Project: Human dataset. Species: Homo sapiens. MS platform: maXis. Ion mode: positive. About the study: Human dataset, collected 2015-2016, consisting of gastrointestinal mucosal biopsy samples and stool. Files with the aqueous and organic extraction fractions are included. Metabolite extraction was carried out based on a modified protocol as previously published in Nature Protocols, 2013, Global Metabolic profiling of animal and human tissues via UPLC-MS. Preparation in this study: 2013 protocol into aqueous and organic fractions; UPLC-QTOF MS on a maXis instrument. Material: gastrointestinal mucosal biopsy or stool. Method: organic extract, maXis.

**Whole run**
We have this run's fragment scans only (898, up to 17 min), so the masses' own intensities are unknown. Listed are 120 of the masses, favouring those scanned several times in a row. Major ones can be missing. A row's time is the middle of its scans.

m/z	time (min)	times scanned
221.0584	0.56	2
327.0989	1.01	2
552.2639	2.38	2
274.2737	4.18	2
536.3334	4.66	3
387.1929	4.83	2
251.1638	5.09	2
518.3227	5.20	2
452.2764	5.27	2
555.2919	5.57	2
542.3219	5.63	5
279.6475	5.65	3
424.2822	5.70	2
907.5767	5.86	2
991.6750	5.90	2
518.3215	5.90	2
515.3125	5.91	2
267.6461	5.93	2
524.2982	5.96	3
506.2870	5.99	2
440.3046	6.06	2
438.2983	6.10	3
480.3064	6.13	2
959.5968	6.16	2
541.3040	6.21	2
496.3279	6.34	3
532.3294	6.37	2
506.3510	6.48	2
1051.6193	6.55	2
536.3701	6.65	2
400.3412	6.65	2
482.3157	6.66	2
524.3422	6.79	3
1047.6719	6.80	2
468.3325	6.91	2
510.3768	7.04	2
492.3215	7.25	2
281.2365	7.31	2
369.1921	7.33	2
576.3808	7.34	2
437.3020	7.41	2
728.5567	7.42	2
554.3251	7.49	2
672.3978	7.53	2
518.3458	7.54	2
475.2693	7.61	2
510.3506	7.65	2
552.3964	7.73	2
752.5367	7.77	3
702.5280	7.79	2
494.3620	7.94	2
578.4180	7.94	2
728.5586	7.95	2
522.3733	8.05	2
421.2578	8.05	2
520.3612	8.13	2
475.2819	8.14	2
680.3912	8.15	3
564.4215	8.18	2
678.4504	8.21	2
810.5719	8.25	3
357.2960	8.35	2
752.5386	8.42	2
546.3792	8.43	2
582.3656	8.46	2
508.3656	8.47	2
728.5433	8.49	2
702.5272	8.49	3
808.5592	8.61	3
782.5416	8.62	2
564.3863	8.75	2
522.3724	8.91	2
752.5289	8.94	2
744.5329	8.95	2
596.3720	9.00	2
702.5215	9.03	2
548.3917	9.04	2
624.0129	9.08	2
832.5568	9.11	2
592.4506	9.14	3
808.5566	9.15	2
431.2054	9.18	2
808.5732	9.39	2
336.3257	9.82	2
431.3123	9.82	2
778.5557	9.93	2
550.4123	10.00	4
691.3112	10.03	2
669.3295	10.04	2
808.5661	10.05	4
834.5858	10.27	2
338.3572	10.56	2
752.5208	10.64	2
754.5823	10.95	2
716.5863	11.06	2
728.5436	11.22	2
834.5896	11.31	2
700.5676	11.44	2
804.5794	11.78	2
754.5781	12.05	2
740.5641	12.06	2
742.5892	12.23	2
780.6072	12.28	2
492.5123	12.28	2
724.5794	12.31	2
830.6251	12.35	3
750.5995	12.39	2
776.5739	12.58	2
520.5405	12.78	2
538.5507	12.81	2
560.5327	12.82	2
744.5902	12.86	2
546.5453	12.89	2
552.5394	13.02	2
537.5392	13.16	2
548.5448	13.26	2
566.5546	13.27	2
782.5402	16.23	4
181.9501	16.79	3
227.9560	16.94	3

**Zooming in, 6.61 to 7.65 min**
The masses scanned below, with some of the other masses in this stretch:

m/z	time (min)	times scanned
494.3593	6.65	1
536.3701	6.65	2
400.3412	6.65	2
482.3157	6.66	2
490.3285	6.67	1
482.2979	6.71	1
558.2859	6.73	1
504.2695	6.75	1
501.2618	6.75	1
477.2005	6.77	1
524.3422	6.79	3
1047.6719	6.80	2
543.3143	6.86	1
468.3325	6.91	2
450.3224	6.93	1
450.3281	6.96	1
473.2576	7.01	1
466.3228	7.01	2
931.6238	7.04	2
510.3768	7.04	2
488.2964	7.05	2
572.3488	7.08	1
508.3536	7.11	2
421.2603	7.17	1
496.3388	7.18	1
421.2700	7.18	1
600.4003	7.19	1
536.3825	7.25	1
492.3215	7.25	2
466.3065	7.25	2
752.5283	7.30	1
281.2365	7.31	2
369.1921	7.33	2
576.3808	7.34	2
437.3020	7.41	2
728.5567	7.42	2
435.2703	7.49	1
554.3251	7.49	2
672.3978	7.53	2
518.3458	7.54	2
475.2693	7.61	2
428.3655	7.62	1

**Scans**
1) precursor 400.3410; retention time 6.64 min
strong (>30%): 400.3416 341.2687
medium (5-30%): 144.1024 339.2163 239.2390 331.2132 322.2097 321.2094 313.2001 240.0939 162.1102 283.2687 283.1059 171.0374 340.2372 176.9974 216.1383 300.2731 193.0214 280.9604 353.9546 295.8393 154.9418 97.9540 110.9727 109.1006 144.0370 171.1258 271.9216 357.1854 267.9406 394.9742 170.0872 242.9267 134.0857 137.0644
Composition C23H46NO4+; not identified further.

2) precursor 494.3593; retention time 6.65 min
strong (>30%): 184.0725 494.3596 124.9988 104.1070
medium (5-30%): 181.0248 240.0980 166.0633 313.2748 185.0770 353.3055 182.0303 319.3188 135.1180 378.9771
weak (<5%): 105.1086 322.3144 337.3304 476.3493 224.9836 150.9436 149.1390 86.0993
Ion C25H53NO6P+, likely [M+H]+ of C25H52NO6P; structure open. Estimated probability 0.94. Likely class: Glycerophospholipids.
Fragment ions:
494.3596 precursor
476.3493 C25H51NO5P+ (H2O lost)
353.3055 C22H41O3+
313.2748 C22H35N+•
240.0980 C8H19NO5P+
181.0248 C5H10O5P+
124.9988 C2H6O4P+
104.1070 C5H14NO+

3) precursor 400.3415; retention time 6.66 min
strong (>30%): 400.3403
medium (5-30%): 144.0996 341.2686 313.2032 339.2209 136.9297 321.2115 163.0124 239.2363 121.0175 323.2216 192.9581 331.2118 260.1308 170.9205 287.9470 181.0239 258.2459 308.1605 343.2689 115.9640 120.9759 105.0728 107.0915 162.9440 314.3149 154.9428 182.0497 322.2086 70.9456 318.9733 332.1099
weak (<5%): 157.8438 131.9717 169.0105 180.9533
Composition C23H46NO4+; not identified further.

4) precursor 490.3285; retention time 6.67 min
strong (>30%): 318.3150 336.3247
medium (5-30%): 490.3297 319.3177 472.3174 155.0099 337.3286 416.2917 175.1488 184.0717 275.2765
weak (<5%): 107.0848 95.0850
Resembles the [M+H]+ spectrum of LPE O-18:2 (m/z 464.3136); the precursor differs by +C2H2. Formula C25H48NO6P, [M+H]+. Treat the relationship as a lead only.
Fragment ions:
490.3297 precursor
472.3174 C25H47NO5P+ (H2O lost)
416.2917 C22H43NO4P+ (C3H6O2 lost)
336.3247 C22H42NO+ (C3H7O5P lost)
318.3150 C22H40N+ (C3H9O6P lost)
155.0099 C3H8O5P+
107.0848 C8H11+
95.0850 C7H11+

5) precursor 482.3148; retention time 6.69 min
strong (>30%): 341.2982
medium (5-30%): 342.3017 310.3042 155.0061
Ion formula probably C23H47NO7P+. What was isolated is the M+2 isotope of that ion.

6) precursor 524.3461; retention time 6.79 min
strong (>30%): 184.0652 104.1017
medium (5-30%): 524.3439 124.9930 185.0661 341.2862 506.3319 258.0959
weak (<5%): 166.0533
Ion formula probably C25H50NO10+. The call may need more than this one scan.

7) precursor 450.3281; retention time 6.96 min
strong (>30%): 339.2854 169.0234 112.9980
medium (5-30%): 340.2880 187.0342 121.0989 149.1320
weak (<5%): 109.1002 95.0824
Fragments with one fitting formula: 169.0234 C6H5N2O4+, 149.1320 C11H17+. Formula: undetermined. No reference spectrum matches.

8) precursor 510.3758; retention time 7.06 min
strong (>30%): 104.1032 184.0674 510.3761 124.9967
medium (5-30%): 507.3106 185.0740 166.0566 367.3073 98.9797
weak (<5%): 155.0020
Ion formula probably C26H57NO4PS+.

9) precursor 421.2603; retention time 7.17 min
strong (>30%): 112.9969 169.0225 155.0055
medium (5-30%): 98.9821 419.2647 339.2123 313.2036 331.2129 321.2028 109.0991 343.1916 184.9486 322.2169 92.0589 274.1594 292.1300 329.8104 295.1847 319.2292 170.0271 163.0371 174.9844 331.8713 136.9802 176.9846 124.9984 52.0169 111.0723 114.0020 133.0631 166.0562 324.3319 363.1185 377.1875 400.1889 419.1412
Fragments with one fitting formula: 169.0225 C6H5N2O4+, 52.0169 C3H2N+. Formula: undetermined. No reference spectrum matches.

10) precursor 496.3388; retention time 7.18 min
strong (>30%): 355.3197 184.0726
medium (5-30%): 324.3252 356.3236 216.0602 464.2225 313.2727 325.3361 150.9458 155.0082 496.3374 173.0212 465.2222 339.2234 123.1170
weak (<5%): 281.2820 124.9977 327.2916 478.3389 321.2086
Ion formula probably C24H51NO7P+. Estimated probability 0.88. Likely class: Glycerophospholipids.
Fragment ions:
496.3374 precursor
355.3197 C22H43O3+ (C2H8NO4P lost)
324.3252 C21H42NO+ (C3H9O6P lost)
313.2727 C19H37O3+ (C5H14NO4P lost)
281.2820 C19H37O+
173.0212 C3H10O6P+
123.1170 C9H15+

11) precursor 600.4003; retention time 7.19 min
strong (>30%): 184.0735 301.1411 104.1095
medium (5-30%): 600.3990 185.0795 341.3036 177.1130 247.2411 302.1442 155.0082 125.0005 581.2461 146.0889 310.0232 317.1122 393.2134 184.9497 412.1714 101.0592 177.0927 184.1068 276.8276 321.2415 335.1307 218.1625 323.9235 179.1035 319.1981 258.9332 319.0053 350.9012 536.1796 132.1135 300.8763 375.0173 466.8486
Ion formula probably C32H59NO7P+.

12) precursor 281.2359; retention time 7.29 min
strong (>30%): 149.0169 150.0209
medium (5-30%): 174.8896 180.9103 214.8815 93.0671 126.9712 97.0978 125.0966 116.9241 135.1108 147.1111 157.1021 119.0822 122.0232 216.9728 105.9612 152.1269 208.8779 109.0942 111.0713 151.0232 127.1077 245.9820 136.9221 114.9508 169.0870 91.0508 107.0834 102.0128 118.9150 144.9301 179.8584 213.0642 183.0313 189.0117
Formula: undetermined. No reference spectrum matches.

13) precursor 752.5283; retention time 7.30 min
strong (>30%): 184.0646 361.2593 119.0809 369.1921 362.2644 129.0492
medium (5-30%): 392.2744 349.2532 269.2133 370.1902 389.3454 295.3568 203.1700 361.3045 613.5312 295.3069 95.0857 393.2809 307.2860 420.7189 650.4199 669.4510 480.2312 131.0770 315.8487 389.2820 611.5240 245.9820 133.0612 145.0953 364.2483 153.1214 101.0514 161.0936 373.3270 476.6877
Fragments with one fitting formula: 119.0809 C4H11N2O2+, 95.0857 C7H11+. Formula: undetermined. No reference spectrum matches.

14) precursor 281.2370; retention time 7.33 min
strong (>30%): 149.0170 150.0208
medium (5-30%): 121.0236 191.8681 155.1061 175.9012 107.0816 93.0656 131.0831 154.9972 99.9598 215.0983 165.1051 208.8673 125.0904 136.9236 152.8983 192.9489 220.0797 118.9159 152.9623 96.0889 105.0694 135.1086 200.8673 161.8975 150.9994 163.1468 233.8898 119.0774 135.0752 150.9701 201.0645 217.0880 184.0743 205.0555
Formula: undetermined. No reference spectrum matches.

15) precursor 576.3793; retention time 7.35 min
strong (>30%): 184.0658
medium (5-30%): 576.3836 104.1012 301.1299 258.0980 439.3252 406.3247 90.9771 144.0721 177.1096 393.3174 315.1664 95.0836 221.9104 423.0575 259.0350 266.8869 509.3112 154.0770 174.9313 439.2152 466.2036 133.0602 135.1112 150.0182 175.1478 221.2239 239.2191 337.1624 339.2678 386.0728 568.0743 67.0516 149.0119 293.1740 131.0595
Fragments with one fitting formula: 135.1112 C5H15N2O2+, 131.0595 C8H7N2+. Formula: undetermined. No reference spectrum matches.

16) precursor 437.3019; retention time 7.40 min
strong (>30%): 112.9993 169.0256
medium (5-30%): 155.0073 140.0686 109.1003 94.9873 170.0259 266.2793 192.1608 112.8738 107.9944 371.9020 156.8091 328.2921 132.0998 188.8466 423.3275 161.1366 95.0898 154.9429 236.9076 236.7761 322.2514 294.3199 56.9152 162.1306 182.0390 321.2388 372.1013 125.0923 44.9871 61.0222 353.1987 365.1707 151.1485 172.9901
Fragments with one fitting formula: 151.1485 C11H19+, 109.1003 C8H13+. Formula: undetermined. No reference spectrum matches.

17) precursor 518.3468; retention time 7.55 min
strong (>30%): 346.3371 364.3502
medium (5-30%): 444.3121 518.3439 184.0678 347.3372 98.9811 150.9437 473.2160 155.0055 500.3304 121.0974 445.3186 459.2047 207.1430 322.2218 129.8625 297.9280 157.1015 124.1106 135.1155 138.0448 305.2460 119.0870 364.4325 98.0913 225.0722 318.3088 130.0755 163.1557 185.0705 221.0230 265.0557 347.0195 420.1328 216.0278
Fragments with one fitting formula: 163.1557 C6H19N4O+, 157.1015 C12H13+. Formula: undetermined. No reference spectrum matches.

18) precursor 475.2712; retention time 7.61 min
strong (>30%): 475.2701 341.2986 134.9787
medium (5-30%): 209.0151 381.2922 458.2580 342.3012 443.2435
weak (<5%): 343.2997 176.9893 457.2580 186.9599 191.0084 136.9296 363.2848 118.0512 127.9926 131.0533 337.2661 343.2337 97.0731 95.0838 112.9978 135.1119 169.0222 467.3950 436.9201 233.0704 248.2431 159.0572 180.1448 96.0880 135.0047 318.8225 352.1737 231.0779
Neutral losses: CH4O to 443.2435. Fragments with one fitting formula: 135.1119 C5H15N2O2+. Formula: undetermined. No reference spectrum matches.

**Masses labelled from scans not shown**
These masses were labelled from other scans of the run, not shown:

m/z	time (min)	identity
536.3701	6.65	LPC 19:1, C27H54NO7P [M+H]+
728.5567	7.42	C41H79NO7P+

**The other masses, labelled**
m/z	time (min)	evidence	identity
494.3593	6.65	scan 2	probably C25H52NO6P [M+H]+
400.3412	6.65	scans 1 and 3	probably C23H46NO4+
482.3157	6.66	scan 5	perhaps an isotope peak of C23H47NO7P+
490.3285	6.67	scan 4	probably C25H48NO6P [M+H]+
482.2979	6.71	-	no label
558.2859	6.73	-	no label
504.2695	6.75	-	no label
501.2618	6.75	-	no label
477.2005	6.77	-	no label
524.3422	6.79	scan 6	tentatively C25H50NO10+
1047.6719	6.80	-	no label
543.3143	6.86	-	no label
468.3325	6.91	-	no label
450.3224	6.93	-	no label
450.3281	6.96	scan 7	no label
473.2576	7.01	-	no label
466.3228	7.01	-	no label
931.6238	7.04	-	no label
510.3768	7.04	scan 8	tentatively C26H57NO4PS+
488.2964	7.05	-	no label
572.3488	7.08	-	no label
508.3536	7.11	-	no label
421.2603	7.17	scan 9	no label
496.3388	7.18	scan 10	tentatively C24H51NO7P+
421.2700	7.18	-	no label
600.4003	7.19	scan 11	tentatively C32H59NO7P+
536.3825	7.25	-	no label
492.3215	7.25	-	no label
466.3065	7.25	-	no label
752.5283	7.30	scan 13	no label
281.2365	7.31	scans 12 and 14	no label
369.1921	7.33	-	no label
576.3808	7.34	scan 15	no label
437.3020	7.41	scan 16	no label
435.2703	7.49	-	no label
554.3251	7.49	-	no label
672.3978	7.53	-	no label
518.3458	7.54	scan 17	no label
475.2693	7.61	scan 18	no label
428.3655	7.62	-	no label